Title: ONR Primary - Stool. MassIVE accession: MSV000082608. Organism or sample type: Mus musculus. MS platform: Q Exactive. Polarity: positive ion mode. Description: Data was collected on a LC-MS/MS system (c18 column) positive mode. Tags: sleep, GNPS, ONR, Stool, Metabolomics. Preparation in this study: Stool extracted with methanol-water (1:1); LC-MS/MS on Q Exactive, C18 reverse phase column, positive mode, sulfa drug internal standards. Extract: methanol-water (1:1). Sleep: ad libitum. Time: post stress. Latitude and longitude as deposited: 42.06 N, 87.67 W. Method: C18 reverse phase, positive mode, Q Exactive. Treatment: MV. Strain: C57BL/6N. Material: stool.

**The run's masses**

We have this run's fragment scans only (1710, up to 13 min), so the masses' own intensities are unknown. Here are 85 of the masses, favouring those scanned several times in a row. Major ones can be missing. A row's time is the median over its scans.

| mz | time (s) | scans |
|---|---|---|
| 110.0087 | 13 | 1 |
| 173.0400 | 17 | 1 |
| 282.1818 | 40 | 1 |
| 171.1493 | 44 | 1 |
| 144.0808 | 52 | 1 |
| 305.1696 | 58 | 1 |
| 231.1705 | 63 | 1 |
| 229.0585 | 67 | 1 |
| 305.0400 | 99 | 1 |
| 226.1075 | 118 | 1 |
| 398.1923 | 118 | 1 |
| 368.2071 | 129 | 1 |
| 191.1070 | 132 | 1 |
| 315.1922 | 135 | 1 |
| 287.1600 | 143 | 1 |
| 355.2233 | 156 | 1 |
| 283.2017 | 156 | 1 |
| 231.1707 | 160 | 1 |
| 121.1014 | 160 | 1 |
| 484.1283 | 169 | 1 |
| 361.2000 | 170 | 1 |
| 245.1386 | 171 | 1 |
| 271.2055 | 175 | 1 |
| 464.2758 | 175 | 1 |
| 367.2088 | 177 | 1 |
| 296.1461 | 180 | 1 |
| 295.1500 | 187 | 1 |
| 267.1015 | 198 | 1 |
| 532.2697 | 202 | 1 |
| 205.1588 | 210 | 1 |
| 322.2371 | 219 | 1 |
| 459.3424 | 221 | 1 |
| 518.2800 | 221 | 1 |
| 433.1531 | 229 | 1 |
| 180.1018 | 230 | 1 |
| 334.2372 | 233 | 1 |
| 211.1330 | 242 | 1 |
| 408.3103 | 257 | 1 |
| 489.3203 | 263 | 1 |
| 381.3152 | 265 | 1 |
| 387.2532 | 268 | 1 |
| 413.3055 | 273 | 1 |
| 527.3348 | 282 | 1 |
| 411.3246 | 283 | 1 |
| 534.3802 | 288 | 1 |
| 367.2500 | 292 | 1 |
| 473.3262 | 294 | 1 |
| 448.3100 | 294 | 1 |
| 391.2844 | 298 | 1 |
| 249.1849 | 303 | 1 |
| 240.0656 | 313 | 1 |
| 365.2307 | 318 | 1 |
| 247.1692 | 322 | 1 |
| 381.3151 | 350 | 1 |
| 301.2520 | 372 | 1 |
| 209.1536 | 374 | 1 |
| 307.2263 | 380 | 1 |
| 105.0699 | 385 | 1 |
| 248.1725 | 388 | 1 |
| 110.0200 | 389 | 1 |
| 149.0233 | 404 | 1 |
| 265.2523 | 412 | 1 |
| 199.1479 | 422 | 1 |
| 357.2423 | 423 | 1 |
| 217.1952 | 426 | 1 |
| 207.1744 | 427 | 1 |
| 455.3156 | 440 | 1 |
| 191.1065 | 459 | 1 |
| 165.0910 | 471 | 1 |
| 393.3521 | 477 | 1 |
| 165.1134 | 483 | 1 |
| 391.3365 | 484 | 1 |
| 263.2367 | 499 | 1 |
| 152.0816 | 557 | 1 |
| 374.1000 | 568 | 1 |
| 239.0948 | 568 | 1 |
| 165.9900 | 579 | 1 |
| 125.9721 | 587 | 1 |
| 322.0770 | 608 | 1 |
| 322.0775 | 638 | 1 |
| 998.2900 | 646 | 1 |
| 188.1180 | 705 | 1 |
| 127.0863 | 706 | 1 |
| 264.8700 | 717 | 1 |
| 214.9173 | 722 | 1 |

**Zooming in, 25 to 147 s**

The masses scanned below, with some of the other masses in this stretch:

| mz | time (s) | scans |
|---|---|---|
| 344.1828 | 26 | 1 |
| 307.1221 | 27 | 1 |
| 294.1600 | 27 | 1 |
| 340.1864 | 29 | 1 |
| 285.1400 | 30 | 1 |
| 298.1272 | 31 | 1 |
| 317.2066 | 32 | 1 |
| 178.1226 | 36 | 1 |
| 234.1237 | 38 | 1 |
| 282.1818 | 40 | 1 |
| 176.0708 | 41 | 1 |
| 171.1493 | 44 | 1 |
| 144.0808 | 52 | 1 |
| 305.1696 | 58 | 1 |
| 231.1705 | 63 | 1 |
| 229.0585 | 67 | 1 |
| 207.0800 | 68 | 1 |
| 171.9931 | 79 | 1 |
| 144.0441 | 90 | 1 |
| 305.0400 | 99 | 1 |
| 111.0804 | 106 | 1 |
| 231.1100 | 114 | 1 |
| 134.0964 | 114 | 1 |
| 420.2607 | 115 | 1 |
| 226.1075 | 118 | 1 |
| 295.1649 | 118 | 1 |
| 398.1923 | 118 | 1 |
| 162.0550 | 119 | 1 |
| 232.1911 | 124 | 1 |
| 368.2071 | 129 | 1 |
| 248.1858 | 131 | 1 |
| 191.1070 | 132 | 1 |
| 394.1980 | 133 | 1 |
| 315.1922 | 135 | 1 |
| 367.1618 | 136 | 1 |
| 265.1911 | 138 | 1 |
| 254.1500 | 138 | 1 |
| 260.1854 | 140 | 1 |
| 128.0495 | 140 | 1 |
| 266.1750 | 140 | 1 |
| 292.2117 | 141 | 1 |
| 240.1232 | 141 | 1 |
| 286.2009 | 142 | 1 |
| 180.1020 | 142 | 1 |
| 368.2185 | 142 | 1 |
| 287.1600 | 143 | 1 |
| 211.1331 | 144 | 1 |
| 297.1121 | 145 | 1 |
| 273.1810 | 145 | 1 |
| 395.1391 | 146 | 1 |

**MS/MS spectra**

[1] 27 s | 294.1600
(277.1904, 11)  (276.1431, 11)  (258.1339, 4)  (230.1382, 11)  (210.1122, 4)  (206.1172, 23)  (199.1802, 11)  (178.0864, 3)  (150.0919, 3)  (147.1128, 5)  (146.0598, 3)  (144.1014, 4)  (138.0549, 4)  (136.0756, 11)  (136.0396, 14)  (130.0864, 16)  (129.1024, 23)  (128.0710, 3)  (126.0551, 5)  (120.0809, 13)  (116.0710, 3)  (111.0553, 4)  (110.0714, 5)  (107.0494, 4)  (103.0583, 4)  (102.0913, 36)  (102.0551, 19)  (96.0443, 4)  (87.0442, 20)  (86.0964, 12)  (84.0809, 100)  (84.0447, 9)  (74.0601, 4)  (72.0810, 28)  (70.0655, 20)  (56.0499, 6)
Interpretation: By mass alone: 129.1024 C6H13N2O+, 102.0913 C5H12NO+, 84.0809 C5H10N+, 72.0810 C4H10N+, 70.0655 C4H8N+. Possible markers: 84.0809 (lysine or pipecolate immonium), 70.0655 (proline immonium). Ranked ion formulas (unconfirmed): C18H20N3O+ 0.35.

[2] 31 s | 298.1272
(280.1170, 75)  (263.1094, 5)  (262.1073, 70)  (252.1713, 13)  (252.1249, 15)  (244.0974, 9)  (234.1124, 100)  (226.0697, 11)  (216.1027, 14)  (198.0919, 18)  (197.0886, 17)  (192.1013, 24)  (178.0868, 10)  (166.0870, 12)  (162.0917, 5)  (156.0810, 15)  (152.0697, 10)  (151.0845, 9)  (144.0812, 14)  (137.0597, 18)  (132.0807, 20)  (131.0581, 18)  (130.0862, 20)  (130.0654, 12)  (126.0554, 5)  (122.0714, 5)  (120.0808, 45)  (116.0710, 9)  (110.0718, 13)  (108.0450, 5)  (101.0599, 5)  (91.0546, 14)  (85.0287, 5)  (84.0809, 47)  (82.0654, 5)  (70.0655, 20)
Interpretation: Losses from the precursor: H2O to 280.1170, 2 H2O to 262.1073, CH2O2 + H2O to 234.1124, C6H10O4 to 152.0697. Fragments: 280.1170 C14H18NO5+, 262.1073 C14H16NO4+, 234.1124 C13H16NO3+, 84.0809 C5H10N+. Ion C14H20NO6+, likely [M+H]+ of C14H19NO6; structure open. Likely class: Carboxylic acids and derivatives.
Ranked candidates for C14H19NO6 [M+H]+:
22% O=C(O)C(Cc1ccccc1)NCC(=O)C(O)C(O)CO
18% O=C(O)C(Cc1ccccc1)NCC1(O)OCC(O)C1O
3% O=CC(NC(Cc1ccccc1)C(=O)O)C(O)C(O)CO (in silico)
57% something else

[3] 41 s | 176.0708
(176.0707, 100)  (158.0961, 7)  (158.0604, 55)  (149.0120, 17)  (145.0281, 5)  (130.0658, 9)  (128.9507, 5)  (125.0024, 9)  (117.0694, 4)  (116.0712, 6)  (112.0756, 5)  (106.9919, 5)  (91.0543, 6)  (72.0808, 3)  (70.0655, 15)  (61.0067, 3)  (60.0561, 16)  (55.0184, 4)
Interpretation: Losses from the precursor: H2O to 158.0604, CH2O2 to 130.0658. Ion C10H10NO2+, likely [M+H]+ of C10H9NO2; structure open.

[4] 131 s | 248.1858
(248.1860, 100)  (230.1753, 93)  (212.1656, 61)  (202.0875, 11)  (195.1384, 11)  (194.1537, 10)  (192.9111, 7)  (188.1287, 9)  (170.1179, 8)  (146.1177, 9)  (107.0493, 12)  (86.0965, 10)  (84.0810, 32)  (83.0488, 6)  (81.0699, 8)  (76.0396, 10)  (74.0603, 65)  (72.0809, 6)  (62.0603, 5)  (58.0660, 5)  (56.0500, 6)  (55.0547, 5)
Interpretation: Losses from the precursor: H2O to 230.1753, 2 H2O to 212.1656, 3 H2O to 194.1537. Peaks explained: 230.1753 C12H24NO3+, 74.0603 C3H8NO+. Ion C12H26NO4+, likely [M+H]+ of C12H25NO4; structure open.

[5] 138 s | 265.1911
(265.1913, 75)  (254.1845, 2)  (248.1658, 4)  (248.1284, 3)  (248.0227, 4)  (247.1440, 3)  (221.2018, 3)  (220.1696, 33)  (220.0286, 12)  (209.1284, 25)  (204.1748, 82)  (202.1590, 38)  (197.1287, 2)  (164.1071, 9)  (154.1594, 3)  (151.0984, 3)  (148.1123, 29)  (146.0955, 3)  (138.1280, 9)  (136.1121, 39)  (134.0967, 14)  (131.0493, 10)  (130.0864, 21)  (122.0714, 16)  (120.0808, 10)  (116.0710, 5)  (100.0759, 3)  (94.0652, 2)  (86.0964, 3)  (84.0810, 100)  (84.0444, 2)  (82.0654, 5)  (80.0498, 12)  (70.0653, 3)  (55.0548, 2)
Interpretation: Assigned ions: 204.1748 C14H22N+, 202.1590 C14H20N+, 136.1121 C9H14N+, 84.0810 C5H10N+. Best ion formula, uncertain: C15H25N2O2+. Likely class: Carboxylic acids and derivatives.

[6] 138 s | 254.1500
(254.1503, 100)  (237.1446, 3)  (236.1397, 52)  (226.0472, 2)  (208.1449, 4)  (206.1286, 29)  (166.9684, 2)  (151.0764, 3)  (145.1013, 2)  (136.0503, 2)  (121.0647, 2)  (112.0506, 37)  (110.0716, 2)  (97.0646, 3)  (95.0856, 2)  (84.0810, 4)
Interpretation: Assigned product ions: 236.1397 C12H18N3O2+, 208.1449 C11H18N3O+, 206.1286 C11H16N3O+, 151.0764 C9H11O2+, 112.0506 C4H6N3O+, 84.0810 C5H10N+. Ion C12H20N3O3+, likely [M+H]+ of C12H19N3O3; structure open.

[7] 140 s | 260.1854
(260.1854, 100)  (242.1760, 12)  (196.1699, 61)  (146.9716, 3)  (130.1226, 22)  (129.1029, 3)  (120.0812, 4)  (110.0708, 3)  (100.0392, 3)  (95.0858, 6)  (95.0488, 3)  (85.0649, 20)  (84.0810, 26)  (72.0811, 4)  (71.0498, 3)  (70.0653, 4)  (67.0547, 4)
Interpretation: Assigned product ions: 242.1760 C13H24NO3+, 196.1699 C12H22NO+, 130.1226 C7H16NO+, 95.0858 C7H11+, 85.0649 C5H9O+, 84.0810 C5H10N+. Ion formula C13H26NO4+; adduct and structure open.

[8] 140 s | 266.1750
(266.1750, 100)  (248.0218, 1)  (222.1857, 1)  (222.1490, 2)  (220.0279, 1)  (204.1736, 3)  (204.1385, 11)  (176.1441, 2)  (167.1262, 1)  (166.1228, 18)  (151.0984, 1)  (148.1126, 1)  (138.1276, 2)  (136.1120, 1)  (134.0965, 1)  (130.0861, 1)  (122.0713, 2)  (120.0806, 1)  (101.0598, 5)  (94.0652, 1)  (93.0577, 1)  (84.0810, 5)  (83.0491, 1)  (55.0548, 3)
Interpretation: Fragments: 204.1385 C13H18NO+, 166.1228 C10H16NO+. Ion formula C15H24NO3+; adduct and structure open.

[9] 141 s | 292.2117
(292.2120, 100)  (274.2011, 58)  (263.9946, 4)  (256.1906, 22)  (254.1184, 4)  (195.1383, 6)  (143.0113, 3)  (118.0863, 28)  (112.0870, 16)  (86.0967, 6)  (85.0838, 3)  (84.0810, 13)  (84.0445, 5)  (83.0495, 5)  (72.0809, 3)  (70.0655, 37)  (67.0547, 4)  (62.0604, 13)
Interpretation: Fragments: 274.2011 C14H28NO4+, 70.0655 C4H8N+. Ion C14H30NO5+, likely [M+H]+ of C14H29NO5; structure open.

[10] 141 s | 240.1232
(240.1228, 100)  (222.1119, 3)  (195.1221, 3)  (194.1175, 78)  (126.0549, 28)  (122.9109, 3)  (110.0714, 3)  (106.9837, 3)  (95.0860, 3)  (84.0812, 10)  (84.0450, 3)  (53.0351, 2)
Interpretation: Peaks explained: 194.1175 C11H16NO2+, 126.0549 C6H8NO2+. Ion C12H18NO4+, likely [M+H]+ of C12H17NO4; structure open.

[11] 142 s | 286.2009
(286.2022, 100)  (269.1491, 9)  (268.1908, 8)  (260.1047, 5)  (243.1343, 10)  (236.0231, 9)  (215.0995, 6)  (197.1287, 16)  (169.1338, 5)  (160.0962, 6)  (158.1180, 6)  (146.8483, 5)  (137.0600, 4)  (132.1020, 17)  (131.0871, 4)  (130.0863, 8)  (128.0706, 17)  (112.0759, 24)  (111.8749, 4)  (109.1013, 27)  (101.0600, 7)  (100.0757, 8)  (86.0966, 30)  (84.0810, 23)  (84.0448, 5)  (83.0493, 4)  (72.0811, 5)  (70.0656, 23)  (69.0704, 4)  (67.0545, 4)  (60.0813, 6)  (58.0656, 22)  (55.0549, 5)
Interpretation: Assigned ions: 109.1013 C8H13+, 86.0966 C5H12N+. Best ion formula, uncertain: C15H28NO4+.

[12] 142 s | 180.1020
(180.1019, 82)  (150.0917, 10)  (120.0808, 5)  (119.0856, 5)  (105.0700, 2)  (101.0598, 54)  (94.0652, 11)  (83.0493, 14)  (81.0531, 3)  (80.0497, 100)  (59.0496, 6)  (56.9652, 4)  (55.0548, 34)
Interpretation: Ion formula C10H14NO2+; adduct and structure open.
Ranked candidates for C10H14NO2 [M]+:
29% carboxybutylpyridinium, O=C(O)CCCC[n+]1ccccc1
71% something else

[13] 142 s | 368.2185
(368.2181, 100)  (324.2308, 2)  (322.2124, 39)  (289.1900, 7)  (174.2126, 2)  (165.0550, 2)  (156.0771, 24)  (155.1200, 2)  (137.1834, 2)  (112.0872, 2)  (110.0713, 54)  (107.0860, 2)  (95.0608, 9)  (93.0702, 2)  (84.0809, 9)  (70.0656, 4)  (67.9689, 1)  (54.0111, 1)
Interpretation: Fragments: 322.2124 C17H28N3O3+, 289.1900 C17H25N2O2+, 156.0771 C6H10N3O2+, 110.0713 C5H8N3+, 95.0608 C5H7N2+, 84.0809 C5H10N+. Ion C18H30N3O5+, likely [M+H]+ of C18H29N3O5; structure open.
Ranked candidates for C18H29N3O5 [M+H]+:
21% O=C(O)CCCCCCCCCCC(=O)NC(Cc1cnc[nH]1)C(=O)O (in silico)
79% something else

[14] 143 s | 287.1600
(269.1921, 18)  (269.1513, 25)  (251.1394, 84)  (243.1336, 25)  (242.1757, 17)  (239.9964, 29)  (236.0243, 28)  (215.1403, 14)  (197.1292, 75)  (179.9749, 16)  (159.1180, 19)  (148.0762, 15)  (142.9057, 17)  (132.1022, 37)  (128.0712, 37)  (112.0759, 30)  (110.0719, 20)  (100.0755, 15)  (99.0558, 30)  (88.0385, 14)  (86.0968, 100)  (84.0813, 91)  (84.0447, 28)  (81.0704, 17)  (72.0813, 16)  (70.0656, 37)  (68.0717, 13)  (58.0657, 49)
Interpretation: Fragment formulas: 86.0968 C5H12N+, 84.0813 C5H10N+. Best ion formula, uncertain: C13H23N2O5+.

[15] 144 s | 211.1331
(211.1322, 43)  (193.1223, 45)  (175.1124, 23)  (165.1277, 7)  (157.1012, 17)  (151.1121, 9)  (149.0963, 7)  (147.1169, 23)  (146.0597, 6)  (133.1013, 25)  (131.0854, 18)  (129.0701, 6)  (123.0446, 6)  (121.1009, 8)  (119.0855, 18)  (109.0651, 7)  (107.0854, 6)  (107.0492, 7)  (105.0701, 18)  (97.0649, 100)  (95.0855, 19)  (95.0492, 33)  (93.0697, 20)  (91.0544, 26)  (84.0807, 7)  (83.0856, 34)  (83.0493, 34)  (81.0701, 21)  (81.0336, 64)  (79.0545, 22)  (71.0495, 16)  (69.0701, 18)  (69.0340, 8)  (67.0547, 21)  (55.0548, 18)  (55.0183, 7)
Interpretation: Assigned ions: 193.1223 C12H17O2+, 97.0649 C6H9O+, 81.0336 C5H5O+. Ion formula C12H19O3+; adduct and structure open.

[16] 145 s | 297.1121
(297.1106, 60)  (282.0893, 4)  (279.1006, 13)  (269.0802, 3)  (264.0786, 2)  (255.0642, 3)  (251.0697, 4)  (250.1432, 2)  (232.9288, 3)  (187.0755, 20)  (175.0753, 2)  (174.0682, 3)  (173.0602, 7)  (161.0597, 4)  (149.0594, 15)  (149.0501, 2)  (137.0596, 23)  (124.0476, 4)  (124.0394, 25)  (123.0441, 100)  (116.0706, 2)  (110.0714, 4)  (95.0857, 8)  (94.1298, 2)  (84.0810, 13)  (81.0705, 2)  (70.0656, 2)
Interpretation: Assigned ions: 279.1006 C18H15O3+, 187.0755 C12H11O2+, 149.0594 C9H9O2+, 137.0596 C8H9O2+, 123.0441 C7H7O2+, 95.0857 C7H11+. Formula only (level 4): ion C18H17O4+; adduct uncertain.

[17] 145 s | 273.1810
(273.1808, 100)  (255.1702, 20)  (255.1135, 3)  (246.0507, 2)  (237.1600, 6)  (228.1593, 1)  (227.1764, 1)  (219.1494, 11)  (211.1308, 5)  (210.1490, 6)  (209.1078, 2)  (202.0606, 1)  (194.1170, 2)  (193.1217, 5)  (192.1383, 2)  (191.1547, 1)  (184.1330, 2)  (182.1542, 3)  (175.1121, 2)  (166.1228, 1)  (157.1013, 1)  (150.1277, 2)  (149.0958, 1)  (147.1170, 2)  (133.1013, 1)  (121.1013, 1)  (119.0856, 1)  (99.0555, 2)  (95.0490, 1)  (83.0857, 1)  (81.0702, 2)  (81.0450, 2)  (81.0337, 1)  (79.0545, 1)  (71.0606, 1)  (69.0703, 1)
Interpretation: Assigned product ions: 255.1702 C13H23N2O3+, 219.1494 C13H19N2O+. Ion C13H25N2O4+, likely [M+H]+ of C13H24N2O4; structure open.

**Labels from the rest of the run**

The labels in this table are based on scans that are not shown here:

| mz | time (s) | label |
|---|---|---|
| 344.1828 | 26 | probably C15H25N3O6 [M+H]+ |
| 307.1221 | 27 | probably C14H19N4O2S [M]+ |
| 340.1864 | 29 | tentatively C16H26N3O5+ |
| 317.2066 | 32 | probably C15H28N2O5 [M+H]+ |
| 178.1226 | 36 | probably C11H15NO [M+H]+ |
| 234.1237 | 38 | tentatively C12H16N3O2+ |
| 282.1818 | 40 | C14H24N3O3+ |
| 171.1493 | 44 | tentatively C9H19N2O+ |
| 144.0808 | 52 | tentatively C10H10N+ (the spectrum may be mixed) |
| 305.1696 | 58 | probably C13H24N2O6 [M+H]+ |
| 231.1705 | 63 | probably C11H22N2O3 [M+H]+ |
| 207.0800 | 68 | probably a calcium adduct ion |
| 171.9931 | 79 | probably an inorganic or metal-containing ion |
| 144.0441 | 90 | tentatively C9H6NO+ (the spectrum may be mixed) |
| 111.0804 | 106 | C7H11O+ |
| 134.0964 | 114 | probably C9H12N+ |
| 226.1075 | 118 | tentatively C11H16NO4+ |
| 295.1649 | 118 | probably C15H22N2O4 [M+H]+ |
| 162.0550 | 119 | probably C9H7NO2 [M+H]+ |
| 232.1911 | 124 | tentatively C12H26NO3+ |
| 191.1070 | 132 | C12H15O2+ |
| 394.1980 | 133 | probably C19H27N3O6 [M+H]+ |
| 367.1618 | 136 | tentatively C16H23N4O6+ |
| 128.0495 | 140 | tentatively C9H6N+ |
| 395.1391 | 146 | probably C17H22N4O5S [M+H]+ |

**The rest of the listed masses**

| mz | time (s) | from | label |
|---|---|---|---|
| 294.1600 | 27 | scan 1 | not assigned |
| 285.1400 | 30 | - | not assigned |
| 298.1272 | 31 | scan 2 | probably C14H19NO6 [M+H]+ |
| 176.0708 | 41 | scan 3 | probably C10H9NO2 [M+H]+ |
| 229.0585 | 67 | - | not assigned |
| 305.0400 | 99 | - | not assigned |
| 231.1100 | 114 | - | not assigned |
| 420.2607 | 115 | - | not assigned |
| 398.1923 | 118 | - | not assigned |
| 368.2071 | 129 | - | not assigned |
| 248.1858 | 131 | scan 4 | probably C12H25NO4 [M+H]+ |
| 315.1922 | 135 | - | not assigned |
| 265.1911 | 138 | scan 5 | tentatively C15H25N2O2+ |
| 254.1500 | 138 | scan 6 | probably C12H19N3O3 [M+H]+ |
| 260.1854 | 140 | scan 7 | C13H26NO4+ |
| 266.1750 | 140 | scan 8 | C15H24NO3+ |
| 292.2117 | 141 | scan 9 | probably C14H29NO5 [M+H]+ |
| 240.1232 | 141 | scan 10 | probably C12H17NO4 [M+H]+ |
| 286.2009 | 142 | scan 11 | tentatively C15H28NO4+ |
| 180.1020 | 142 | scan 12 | C10H14NO2+ |
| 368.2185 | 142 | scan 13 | probably C18H29N3O5 [M+H]+ |
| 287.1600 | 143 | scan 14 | tentatively C13H23N2O5+ |
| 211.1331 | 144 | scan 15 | C12H19O3+ |
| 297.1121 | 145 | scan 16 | C18H17O4+ |
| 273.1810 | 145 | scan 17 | probably C13H24N2O4 [M+H]+ |